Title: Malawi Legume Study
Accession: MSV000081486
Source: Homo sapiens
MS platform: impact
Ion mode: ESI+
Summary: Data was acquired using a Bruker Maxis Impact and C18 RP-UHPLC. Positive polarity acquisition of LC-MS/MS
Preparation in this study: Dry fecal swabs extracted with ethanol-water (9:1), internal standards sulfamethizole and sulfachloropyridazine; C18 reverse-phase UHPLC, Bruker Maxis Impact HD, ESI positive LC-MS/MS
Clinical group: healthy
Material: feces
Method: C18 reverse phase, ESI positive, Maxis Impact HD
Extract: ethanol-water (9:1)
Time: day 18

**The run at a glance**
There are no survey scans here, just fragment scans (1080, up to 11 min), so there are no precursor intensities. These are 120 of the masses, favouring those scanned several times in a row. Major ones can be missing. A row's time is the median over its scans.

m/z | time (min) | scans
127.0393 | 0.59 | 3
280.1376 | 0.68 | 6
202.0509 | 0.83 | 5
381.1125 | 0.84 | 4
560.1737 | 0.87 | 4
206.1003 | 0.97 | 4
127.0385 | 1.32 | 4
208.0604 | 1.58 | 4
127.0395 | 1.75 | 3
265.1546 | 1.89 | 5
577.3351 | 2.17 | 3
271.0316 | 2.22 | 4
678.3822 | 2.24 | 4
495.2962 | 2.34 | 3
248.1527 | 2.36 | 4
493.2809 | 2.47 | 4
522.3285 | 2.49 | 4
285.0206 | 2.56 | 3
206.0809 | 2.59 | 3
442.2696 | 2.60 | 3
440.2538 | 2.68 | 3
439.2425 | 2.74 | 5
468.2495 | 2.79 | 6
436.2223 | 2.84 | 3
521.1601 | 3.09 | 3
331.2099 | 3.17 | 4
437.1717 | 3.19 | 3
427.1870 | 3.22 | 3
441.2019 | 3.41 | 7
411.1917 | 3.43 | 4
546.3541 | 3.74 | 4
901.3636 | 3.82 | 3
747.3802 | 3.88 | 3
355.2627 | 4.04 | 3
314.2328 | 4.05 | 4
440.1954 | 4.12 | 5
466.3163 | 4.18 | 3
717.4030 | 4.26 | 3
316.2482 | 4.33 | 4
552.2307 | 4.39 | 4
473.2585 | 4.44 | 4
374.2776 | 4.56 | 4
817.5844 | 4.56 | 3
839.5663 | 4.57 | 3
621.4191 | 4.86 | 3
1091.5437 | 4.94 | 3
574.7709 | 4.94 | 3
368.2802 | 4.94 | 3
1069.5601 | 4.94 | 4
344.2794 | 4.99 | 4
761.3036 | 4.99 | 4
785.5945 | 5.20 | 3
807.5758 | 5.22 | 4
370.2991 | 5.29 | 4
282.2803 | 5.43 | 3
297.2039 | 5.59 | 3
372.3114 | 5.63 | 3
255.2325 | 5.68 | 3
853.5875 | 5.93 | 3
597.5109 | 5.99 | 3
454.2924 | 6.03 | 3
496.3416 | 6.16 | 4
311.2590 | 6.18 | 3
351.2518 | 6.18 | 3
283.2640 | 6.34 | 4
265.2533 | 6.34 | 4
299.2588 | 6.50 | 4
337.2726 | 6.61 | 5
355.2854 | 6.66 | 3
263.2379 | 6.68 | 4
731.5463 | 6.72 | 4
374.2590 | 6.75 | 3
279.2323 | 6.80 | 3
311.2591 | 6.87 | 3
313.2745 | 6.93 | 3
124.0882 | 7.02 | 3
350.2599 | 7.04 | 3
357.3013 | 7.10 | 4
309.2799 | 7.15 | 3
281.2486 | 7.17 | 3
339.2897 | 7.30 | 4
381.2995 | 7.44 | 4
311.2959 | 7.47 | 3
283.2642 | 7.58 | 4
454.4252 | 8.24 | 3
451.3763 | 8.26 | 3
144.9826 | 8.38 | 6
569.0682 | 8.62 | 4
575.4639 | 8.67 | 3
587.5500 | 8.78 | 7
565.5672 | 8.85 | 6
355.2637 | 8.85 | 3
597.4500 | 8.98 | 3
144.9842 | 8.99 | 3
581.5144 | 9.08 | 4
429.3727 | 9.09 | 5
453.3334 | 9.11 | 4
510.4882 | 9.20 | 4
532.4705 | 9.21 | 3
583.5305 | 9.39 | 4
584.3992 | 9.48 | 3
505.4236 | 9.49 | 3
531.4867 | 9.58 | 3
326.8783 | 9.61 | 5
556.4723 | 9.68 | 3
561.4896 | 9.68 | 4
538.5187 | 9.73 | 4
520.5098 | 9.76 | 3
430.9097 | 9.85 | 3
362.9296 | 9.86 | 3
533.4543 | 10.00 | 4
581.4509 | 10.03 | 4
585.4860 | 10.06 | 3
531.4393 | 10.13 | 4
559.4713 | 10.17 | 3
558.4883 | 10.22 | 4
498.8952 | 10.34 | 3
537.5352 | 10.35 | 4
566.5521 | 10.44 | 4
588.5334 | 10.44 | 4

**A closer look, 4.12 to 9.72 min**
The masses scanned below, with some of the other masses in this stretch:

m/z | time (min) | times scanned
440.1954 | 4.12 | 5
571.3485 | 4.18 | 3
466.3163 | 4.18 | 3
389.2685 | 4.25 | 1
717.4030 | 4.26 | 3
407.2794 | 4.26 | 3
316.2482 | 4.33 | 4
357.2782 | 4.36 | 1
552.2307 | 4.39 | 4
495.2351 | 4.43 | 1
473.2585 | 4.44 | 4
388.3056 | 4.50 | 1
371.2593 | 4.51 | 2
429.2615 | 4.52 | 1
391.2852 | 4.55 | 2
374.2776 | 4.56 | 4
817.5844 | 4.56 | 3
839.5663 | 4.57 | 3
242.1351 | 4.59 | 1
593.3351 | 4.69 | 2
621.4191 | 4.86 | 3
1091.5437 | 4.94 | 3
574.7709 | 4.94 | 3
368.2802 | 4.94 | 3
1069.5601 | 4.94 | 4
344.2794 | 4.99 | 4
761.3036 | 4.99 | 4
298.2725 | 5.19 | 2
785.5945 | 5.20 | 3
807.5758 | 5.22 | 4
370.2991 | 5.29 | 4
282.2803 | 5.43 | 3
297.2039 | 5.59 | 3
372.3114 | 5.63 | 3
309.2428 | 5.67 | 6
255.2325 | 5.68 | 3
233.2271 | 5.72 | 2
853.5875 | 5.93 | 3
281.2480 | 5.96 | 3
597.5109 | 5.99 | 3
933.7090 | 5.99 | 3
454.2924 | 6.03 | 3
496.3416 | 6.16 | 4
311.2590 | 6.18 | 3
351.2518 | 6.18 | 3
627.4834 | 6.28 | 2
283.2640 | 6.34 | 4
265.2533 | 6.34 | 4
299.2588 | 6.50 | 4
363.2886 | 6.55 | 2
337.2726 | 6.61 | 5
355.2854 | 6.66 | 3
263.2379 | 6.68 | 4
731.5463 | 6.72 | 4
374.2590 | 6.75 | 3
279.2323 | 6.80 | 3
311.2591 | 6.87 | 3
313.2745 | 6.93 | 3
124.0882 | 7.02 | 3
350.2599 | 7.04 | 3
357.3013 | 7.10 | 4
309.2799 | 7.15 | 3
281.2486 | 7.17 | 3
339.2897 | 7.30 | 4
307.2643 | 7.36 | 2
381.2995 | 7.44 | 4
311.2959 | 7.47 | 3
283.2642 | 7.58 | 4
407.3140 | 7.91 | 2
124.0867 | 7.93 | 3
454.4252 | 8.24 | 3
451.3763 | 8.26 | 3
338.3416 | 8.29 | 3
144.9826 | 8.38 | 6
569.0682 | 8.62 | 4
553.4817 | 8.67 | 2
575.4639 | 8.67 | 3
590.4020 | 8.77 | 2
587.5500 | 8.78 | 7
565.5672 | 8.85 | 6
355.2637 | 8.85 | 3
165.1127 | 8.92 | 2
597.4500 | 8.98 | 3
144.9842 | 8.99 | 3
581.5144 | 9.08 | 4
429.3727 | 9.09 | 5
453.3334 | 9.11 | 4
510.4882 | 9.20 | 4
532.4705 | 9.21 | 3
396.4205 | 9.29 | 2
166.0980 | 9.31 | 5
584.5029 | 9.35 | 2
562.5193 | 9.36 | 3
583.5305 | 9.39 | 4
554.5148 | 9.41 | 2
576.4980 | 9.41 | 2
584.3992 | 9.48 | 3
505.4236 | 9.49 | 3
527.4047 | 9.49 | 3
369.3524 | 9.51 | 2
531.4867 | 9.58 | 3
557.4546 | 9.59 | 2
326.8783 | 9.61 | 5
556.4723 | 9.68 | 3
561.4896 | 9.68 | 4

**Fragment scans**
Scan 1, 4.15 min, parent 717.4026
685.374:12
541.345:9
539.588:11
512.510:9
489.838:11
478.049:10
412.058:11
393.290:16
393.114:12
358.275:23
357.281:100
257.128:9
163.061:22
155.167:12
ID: Best ion formula, uncertain: C36H61O14+. A better scan would help confirm this. (p = 0.76).
Peak assignments: 357.281 C24H37O2+; 163.061 C6H11O5+

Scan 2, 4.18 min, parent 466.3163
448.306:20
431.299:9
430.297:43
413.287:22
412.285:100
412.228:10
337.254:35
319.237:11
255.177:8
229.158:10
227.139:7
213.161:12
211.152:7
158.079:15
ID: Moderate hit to glycocholic acid, O=C(CCC(C)C1CCC2C3C(O)CC4CC(O)CCC4(C)C3CC(O)C12C)NCC(=O)O; C26H43NO6 as [M+H]+. The formula is firmer than the structure.
Peak assignments: 448.306 C26H42NO5+ (H2O lost); 430.297 C26H40NO4+ (2 H2O lost); 412.285 C26H38NO3+ (3 H2O lost); 337.254 C24H33O+; 255.177 C18H23O+; 229.158 C16H21O+

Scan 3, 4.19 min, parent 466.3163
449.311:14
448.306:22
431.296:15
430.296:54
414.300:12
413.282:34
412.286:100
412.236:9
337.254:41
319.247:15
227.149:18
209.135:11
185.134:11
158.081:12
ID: [M+H]+ of C26H43NO6. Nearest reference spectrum glycocholic acid, CC(CCC(=O)NCC(=O)O)C1CCC2C3C(O)CC4CC(O)CCC4(C)C3CC(O)C12C; the fit is partial, so an isomer is as likely.
Peak assignments: 448.306 C26H42NO5+ (H2O lost); 430.296 C26H40NO4+ (2 H2O lost); 412.286 C26H38NO3+ (3 H2O lost); 337.254 C24H33O+; 209.135 C16H17+; 185.134 C14H17+; 158.081 C7H12NO3+

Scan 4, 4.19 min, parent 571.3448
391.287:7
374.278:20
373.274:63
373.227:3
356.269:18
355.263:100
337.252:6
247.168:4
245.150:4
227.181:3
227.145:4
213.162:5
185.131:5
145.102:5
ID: Composition C30H51O10+; not identified further. Much of the strong signal is not assigned to this ion.

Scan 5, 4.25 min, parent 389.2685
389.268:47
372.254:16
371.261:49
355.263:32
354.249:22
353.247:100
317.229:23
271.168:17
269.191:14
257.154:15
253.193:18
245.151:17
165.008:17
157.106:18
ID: Composition C24H37O4+; not identified further.

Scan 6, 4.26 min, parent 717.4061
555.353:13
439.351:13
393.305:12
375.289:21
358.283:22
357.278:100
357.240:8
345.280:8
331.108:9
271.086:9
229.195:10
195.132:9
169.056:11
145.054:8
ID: Composition C36H61O14+; not identified further. (p = 0.96).
Peak assignments: 555.353 C30H51O9+; 393.305 C24H41O4+; 375.289 C24H39O3+; 357.278 C24H37O2+; 345.280 C23H37O2+; 229.195 C17H25+

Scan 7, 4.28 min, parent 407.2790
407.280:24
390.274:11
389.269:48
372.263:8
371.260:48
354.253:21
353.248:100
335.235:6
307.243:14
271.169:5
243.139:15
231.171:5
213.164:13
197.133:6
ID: Level 3: C24H38O5 | [M+H]+ | 3-alpha-7-beta-12-keto or isomer | CC(CCC(=O)O)C1CCC2C3C(O)CC4CC(O)CCC4(C)C3CC(=O)C12C.
Peak assignments: 407.280 C24H39O5+ (precursor); 389.269 C24H37O4+ (H2O lost); 371.260 C24H35O3+ (2 H2O lost); 353.248 C24H33O2+ (3 H2O lost); 307.243 C23H31+; 213.164 C16H21+; 197.133 C15H17+

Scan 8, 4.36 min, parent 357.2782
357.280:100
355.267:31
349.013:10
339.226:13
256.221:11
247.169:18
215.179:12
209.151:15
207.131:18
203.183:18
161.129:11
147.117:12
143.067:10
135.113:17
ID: Composition C24H37O2+; not identified further. A better scan would help confirm this.

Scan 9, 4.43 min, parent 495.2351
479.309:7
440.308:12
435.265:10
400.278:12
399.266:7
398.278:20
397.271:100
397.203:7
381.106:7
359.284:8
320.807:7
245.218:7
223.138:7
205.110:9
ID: Best ion formula, uncertain: C24H40NaO7S+. A better scan would help confirm this. (p = 0.81).
Ranked candidates for C24H40O7S [M+Na]+: 16% CC(CCC(=O)O)C1CCC2C3CCC4CC(OS(=O)(=O)O)CCC4(C)C3CC(O)C12C; 4% Chenodeoxycholic acid sulfate, CC(CCC(=O)O)C1CCC2C3C(OS(=O)(=O)O)CC4CC(O)CCC4(C)C3CCC12C; 3% deoxycholic acid 12-sulfate, CC(CCC(=O)O)C1CCC2C3CCC4CC(O)CCC4(C)C3CC(OS(=O)(=O)O)C12C; 77% none of these
Peak assignments: 397.271 C24H38NaO3+ (H2O4S lost); 359.284 C20H39O5+; 223.138 C10H23O3S+; 205.110 C9H17O5+

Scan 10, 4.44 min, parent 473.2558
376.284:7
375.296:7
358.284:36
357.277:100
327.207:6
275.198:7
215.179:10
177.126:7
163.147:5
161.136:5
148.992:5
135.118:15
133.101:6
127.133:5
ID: Likely formula C24H40O7S ([M+H]+, ion C24H41O7S+). Much of the strong signal is not assigned to this ion.

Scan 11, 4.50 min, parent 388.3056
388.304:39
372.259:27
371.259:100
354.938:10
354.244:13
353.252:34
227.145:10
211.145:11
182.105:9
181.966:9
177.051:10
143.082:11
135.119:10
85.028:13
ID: Best ion formula, uncertain: C21H42NO5+. A better scan would help confirm this. Much of the strong signal is not assigned to this ion.

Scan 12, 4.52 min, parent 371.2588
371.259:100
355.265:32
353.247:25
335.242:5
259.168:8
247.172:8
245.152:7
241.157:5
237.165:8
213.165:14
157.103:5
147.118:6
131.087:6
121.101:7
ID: Composition C24H35O3+; not identified further.

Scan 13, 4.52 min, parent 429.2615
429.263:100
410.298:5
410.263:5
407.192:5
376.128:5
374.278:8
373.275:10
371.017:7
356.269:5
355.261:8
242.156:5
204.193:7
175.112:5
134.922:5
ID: Best ion formula, uncertain: C24H38NaO5+. A better scan would help confirm this.

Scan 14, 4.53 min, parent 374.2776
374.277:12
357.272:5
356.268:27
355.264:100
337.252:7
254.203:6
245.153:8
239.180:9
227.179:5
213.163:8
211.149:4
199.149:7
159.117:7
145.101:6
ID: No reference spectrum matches. Candidate ion formulas, none certain: C20H37N3NaO2+, score 0.10.

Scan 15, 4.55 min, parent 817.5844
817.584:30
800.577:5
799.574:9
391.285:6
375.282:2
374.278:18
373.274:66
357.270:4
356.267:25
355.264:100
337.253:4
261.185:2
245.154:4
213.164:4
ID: Composition C48H81O10+; not identified further. (p = 1.00). Likely class: Steroids and steroid derivatives.
Peak assignments: 817.584 C48H81O10+ (precursor); 799.574 C48H79O9+ (H2O lost); 391.285 C24H39O4+; 373.274 C24H37O3+; 355.264 C24H35O2+; 213.164 C16H21+

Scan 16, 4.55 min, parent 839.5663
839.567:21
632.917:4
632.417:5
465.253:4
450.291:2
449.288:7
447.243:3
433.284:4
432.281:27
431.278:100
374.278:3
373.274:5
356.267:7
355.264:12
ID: Composition C48H80NaO10+; not identified further. (p = 1.00).
Peak assignments: 839.567 C48H80NaO10+ (precursor); 465.253 C25H37O8+

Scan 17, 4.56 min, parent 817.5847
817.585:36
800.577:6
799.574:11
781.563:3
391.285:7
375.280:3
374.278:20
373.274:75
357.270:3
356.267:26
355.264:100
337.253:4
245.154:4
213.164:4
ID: Composition C48H81O10+; not identified further. (p = 1.00).
Peak assignments: 817.585 C48H81O10+ (precursor); 799.574 C48H79O9+ (H2O lost); 391.285 C24H39O4+; 373.274 C24H37O3+; 355.264 C24H35O2+; 337.253 C24H33O+; 245.154 C16H21O2+; 213.164 C16H21+

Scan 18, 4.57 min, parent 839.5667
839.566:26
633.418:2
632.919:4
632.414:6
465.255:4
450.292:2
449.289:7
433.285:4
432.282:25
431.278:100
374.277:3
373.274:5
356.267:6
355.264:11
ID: Composition C48H80NaO10+; not identified further. (p = 1.00)

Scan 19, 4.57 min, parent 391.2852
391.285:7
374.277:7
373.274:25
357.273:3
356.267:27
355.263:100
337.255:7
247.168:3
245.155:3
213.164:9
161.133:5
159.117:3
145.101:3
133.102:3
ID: cholic acid, C24H40O5, [M+H-H2O]+, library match (level 2). SMILES CC(CCC(=O)O)C1CCC2C3C(O)CC4CC(O)CCC4(C)C3CC(O)C12C The isomer CC(CCC(=O)O)C1CCC2(O)C3C(O)CC4CC(O)CCC4(C)C3CCC12C fits about as well.
Peak assignments: 391.285 C24H39O4+ (precursor); 373.274 C24H37O3+ (H2O lost); 355.263 C24H35O2+ (2 H2O lost); 337.255 C24H33O+ (3 H2O lost); 245.155 C16H21O2+; 213.164 C16H21+; 161.133 C12H17+; 159.117 C12H15+; 145.101 C11H13+; 133.102 C10H13+

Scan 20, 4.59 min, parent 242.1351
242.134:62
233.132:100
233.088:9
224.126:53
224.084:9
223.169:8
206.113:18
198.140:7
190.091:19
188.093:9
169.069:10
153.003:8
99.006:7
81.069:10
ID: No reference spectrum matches. No formula scored well. Neutral losses: H2O to 224.126.

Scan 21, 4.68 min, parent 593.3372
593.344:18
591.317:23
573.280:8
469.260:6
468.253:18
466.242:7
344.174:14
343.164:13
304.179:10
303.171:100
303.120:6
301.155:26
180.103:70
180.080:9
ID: Likely formula C33H44N4O6 ([M+H]+, ion C33H45N4O6+). (p = 0.94).
Ranked candidates for C33H44N4O6 [M+H]+: 47% Urobilinogen, CCC1=C(C)C(Cc2[nH]c(Cc3[nH]c(CC4NC(=O)C(C)=C4CC)c(C)c3CCC(=O)O)c(CCC(=O)O)c2C)NC1=O; 14% CCC1=C(C)C(Cc2[nH]c(Cc3[nH]c(CC4NC(=O)C(CC)=C4C)c(C)c3CCC(=O)O)c(CCC(=O)O)c2C)NC1=O; 39% none of these
Peak assignments: 469.260 C28H37O6+; 466.242 C31H32NO3+; 304.179 C14H26NO6+; 303.171 C17H23N2O3+; 303.120 C24H15+; 301.155 C17H21N2O3+; 180.103 C10H14NO2+

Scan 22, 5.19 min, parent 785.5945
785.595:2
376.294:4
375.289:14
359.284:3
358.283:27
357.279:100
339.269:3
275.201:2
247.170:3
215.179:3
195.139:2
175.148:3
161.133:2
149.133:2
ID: Composition C48H81O8+; not identified further. (p = 1.00). Likely class: Steroids and steroid derivatives.
Peak assignments: 785.595 C48H81O8+ (precursor); 375.289 C24H39O3+; 357.279 C24H37O2+

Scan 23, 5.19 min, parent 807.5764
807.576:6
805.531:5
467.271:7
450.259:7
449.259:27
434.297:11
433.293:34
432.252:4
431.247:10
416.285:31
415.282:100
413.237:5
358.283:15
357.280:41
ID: Composition C48H80NaO8+; not identified further. (p = 1.00).
Peak assignments: 807.576 C48H80NaO8+ (precursor); 449.259 C25H37O7+; 431.247 C25H35O6+; 415.282 C24H40NaO4+; 413.237 C25H33O5+

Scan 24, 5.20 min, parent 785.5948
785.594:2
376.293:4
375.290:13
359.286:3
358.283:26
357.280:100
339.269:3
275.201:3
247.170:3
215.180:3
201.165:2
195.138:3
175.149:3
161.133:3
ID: Composition C48H81O8+; not identified further. (p = 1.00).
Peak assignments: 785.594 C48H81O8+ (precursor); 375.290 C24H39O3+; 357.280 C24H37O2+

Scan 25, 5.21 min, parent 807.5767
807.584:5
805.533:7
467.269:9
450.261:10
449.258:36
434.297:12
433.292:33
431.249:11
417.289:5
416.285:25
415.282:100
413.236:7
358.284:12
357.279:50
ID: Composition C48H80NaO8+; not identified further. (p = 1.00). Likely class: Steroids and steroid derivatives.
Peak assignments: 807.584 C48H80NaO8+ (precursor); 467.269 C25H39O8+; 449.258 C25H37O7+; 415.282 C24H40NaO4+; 413.236 C25H33O5+

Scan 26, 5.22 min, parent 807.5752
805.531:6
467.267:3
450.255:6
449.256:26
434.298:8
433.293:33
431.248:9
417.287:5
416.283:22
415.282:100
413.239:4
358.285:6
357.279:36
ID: Composition C48H80NaO8+; not identified further. (p = 1.00).
Peak assignments: 431.248 C25H35O6+; 415.282 C24H40NaO4+

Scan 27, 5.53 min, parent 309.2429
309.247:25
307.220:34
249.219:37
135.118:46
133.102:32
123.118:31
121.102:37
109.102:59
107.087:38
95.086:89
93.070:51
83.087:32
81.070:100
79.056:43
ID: Composition C19H33O3+; not identified further. (p = 1.00).
Peak assignments: 309.247 C19H33O3+ (precursor); 135.118 C10H15+; 133.102 C10H13+; 123.118 C9H15+; 121.102 C9H13+; 109.102 C8H13+; 107.087 C8H11+; 95.086 C7H11+; 93.070 C7H9+; 83.087 C6H11+; 81.070 C6H9+; 79.056 C6H7+

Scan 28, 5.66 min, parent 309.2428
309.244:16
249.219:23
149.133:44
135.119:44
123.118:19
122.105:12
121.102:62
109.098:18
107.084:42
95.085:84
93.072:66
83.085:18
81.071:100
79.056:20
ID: Composition C19H33O3+; not identified further. (p = 1.00).
Peak assignments: 309.244 C19H33O3+ (precursor); 149.133 C11H17+; 135.119 C10H15+; 123.118 C9H15+; 121.102 C9H13+; 95.085 C7H11+; 83.085 C6H11+; 81.071 C6H9+

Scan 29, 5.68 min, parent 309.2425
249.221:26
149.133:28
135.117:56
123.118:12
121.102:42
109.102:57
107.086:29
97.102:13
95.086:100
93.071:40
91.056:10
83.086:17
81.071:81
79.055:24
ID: Composition C19H33O3+; not identified further. (p = 1.00).
Peak assignments: 249.221 C17H29O+ (C2H4O2 lost); 149.133 C11H17+; 135.117 C10H15+; 123.118 C9H15+; 121.102 C9H13+; 109.102 C8H13+; 107.086 C8H11+; 97.102 C7H13+; 95.086 C7H11+; 93.071 C7H9+; 91.056 C7H7+; 83.086 C6H11+; 81.071 C6H9+; 79.055 C6H7+

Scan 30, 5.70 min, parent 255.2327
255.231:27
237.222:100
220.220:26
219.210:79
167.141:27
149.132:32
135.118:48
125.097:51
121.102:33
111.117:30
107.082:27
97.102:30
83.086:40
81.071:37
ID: Composition C16H31O2+; not identified further. (p = 1.00).
Peak assignments: 255.231 C16H31O2+ (precursor); 237.222 C16H29O+ (H2O lost); 135.118 C10H15+; 125.097 C8H13O+; 121.102 C9H13+; 111.117 C8H15+; 97.102 C7H13+; 83.086 C6H11+; 81.071 C6H9+

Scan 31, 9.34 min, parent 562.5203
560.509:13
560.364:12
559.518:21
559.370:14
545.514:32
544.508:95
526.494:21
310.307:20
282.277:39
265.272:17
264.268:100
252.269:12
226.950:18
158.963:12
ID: A weak lead: Cer 36:3;O2, C36H67NO3, [M+H]+.

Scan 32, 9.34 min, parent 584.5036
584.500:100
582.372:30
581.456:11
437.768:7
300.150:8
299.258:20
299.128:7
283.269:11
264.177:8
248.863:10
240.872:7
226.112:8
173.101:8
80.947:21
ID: Appears at about the same time as scan 31, and the two masses fit one molecule, C36H67NO3, as [M+H]+ there and [M+Na]+ here. That would make the ion C36H67NNaO3+.

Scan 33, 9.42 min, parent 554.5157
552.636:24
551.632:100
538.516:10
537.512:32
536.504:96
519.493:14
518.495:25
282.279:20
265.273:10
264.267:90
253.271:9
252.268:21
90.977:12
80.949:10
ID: Composition C34H68NO4+; not identified further. A better scan would help confirm this.

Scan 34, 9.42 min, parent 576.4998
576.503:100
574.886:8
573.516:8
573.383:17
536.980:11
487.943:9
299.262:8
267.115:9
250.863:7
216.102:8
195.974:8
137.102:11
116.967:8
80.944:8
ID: Composition C34H67NNaO4+; not identified further. This ion alone may not settle the call.

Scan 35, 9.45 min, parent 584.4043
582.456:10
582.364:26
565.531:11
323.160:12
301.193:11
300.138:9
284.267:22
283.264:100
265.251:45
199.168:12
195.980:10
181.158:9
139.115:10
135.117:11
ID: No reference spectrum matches. No formula scored well. Small ions: 135.117 C10H15+.

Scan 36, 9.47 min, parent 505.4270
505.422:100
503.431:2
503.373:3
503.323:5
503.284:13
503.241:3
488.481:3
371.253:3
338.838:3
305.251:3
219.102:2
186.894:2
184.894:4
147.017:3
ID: Best ion formula, uncertain: C30H58NaO4+. This ion alone may not settle the call.

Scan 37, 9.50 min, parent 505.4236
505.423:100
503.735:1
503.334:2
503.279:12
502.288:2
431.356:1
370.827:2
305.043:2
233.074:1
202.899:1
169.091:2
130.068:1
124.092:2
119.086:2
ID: Composition C30H58NaO4+; not identified further. This ion alone may not settle the call.

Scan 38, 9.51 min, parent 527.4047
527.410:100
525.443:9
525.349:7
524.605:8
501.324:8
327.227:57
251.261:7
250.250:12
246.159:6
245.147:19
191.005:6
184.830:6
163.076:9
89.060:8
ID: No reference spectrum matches. No formula scored well. Small ions: 89.060 C4H9O2+.

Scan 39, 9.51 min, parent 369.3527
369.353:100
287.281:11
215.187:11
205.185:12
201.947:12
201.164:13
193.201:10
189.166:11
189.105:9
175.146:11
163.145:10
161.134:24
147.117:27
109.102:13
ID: Tentatively Cholesterol, CC(C)CCCC(C)C1CCC2C3CC=C4CC(O)CCC4(C)C3CCC12C or a related isomer (C27H46O, [M+H-H2O]+).

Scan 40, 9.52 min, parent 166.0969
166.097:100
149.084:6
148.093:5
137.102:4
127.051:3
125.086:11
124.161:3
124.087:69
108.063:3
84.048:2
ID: Likely formula C8H11N3O ([M+H]+, ion C8H12N3O+). A better scan would help confirm this. (p = 0.76).
Ranked candidates for C8H11N3O [M+H]+: 6% N-(2,5-dimethylpyrimidin-4-yl)acetamide, CC(=O)Nc1nc(C)ncc1C (in silico); 4% N-(2,6-dimethylpyrimidin-4-yl)acetamide, CC(=O)Nc1cc(C)nc(C)n1 (in silico); 4% N-(4,6-dimethylpyrimidin-2-yl)acetamide, CC(=O)Nc1nc(C)cc(C)n1; 86% none of these
Peak assignments: 166.097 C8H12N3O+ (precursor); 124.087 C6H10N3+ (C2H2O lost)

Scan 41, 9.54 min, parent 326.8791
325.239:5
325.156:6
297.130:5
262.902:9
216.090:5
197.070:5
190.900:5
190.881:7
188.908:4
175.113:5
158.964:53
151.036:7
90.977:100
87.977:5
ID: Best ion formula, uncertain: C5H2ClKN4NaO3S2+. This ion alone may not settle the call. Much of the strong signal is not assigned to this ion.

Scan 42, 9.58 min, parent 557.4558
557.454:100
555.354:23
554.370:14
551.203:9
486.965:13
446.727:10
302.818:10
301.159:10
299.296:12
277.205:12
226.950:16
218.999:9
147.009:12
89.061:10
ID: Best ion formula, uncertain: C34H62NaO4+. This ion alone may not settle the call.

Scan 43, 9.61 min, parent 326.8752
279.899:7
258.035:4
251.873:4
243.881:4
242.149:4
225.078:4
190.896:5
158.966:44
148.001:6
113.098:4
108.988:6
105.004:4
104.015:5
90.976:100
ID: Reads as salt cluster ion (C2H6O6Cl2Na4K+). A better scan would help confirm this. (p = 0.92)

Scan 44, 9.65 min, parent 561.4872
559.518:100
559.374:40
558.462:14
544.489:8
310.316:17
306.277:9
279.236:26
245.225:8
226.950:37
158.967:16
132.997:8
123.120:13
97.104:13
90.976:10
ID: Composition C36H65O4+; not identified further. A better scan would help confirm this. Much of the strong signal is not assigned to this ion.

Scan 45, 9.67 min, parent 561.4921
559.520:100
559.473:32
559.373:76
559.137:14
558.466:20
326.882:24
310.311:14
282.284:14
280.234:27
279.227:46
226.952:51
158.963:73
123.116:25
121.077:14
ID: Best ion formula, uncertain: C36H65O4+. A better scan would help confirm this. Much of the strong signal is not assigned to this ion.

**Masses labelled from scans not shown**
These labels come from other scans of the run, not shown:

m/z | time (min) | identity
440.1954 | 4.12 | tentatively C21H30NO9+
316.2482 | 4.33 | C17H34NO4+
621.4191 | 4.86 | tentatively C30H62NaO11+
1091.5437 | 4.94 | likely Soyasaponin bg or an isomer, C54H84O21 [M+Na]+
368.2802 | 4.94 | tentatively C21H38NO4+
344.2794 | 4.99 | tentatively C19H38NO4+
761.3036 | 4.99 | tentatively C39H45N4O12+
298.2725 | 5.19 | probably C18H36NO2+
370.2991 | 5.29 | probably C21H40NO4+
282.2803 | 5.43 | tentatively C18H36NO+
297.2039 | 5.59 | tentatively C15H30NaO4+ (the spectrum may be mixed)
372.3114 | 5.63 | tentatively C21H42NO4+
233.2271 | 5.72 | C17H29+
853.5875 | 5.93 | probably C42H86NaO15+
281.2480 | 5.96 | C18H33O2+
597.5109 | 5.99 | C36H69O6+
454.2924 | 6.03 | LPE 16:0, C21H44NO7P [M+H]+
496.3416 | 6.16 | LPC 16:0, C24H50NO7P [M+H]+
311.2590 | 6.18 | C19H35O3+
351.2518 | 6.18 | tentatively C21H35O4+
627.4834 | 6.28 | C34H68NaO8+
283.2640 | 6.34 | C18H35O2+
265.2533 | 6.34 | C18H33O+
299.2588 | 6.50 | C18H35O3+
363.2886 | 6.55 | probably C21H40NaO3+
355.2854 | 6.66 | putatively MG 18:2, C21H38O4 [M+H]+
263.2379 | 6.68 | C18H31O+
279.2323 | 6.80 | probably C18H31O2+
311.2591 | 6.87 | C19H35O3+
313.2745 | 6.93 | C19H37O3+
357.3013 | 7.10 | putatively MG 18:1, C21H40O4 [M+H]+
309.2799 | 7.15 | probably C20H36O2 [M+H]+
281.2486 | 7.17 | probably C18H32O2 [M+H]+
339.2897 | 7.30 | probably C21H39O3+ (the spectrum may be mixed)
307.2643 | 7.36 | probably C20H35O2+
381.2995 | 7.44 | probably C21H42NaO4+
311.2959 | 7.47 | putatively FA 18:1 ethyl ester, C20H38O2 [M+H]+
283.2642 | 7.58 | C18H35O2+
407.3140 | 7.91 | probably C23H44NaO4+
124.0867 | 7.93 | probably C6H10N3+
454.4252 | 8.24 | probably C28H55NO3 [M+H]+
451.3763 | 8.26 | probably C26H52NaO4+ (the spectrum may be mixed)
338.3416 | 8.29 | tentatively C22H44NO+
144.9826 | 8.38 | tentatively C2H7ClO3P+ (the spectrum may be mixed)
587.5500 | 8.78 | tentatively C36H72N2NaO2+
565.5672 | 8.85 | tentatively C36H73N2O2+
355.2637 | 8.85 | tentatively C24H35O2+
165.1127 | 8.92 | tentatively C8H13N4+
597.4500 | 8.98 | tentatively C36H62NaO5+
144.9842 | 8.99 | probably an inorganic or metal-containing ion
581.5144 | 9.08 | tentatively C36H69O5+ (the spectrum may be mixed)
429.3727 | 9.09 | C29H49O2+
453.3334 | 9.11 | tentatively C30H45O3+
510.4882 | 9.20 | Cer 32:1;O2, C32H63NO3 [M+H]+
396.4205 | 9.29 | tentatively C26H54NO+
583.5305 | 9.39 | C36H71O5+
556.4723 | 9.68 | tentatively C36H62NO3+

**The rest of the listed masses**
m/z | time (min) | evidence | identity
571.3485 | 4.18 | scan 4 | probably C30H51O10+ (the spectrum may be mixed)
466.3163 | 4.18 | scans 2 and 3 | tentatively glycocholic acid or an isomer, C26H43NO6 [M+H]+
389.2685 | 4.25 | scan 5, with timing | probably [M+H-H2O]+ of the molecule that gives 407.2794 (tentatively 3-alpha-7-beta-12-keto or an isomer)
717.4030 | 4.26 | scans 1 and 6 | tentatively C36H61O14+
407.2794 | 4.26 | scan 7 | tentatively 3-alpha-7-beta-12-keto or an isomer, C24H38O5 [M+H]+
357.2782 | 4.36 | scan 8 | probably C24H37O2+
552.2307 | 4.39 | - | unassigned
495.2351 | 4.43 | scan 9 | tentatively C24H40NaO7S+
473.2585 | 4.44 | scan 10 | probably C24H40O7S [M+H]+ (the spectrum may be mixed)
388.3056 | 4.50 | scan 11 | tentatively C21H42NO5+ (the spectrum may be mixed)
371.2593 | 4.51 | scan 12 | probably C24H35O3+
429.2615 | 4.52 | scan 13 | tentatively C24H38NaO5+
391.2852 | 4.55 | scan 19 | putatively cholic acid or an isomer, C24H40O5 [M+H-H2O]+
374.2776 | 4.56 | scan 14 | unassigned
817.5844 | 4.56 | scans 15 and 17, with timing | probably [2M+H]+ of the molecule that gives 391.2852 (putatively cholic acid or an isomer)
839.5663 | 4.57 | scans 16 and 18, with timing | probably [2M+Na]+ of the molecule that gives 391.2852 (putatively cholic acid or an isomer)
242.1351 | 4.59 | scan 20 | unassigned
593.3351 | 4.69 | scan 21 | probably C33H44N4O6 [M+H]+
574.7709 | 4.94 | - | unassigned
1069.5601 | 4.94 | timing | probably [M+H]+ of the molecule that gives 1091.5437 (likely Soyasaponin bg or an isomer)
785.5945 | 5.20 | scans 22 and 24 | C48H81O8+
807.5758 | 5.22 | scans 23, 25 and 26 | C48H80NaO8+
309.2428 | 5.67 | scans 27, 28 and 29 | C19H33O3+
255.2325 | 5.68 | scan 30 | C16H31O2+
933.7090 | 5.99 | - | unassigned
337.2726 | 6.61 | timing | probably [M+H-H2O]+ of the molecule that gives 355.2854 (putatively MG 18:2)
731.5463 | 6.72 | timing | probably [2M+Na]+ of the molecule that gives 355.2854 (putatively MG 18:2)
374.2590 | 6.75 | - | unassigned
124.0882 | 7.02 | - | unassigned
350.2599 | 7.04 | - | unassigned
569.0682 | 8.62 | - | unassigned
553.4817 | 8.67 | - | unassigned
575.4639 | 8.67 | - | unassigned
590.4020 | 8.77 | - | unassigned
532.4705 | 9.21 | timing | probably [M+Na]+ of the molecule that gives 510.4882 (Cer 32:1;O2)
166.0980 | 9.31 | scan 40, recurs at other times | probably C8H11N3O [M+H]+ (perhaps background, or a peak's tail)
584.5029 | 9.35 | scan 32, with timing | probably [M+Na]+ of the molecule that gives 562.5193 (tentatively Cer 36:3;O2)
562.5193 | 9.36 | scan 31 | tentatively Cer 36:3;O2, C36H67NO3 [M+H]+
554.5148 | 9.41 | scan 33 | probably C34H68NO4+
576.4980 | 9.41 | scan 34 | probably C34H67NNaO4+
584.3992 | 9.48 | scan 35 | unassigned
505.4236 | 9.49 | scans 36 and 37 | tentatively C30H58NaO4+
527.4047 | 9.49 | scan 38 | unassigned
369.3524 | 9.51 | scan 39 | tentatively Cholesterol or an isomer, C27H46O [M+H-H2O]+
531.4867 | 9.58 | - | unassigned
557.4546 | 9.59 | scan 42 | tentatively C34H62NaO4+
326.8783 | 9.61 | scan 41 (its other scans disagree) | tentatively C5H2ClKN4NaO3S2+ (the spectrum may be mixed)
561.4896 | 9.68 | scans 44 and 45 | probably C36H65O4+ (the spectrum may be mixed)

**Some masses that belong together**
- At 4.26 min, 2 masses probably come from one molecule, tentatively 3-alpha-7-beta-12-keto or an isomer (C24H38O5): 407.2794 [M+H]+ and 389.2685 [M+H-H2O]+.
- At 4.55 min, 3 masses probably come from one molecule, putatively cholic acid or an isomer (C24H40O5): 391.2852 [M+H-H2O]+, 817.5844 [2M+H]+ and 839.5663 [2M+Na]+.
- At 4.94 min, 2 masses probably come from one molecule, likely Soyasaponin bg or an isomer (C54H84O21): 1091.5437 [M+Na]+ and 1069.5601 [M+H]+.
- At 6.66 min, 3 masses probably come from one molecule, putatively MG 18:2 (C21H38O4): 355.2854 [M+H]+, 337.2726 [M+H-H2O]+ and 731.5463 [2M+Na]+.
- At 9.20 min, 2 masses probably come from one molecule, Cer 32:1;O2 (C32H63NO3): 510.4882 [M+H]+ and 532.4705 [M+Na]+.
- At 9.36 min, 2 masses probably come from one molecule, tentatively Cer 36:3;O2 (C36H67NO3): 562.5193 [M+H]+ and 584.5029 [M+Na]+.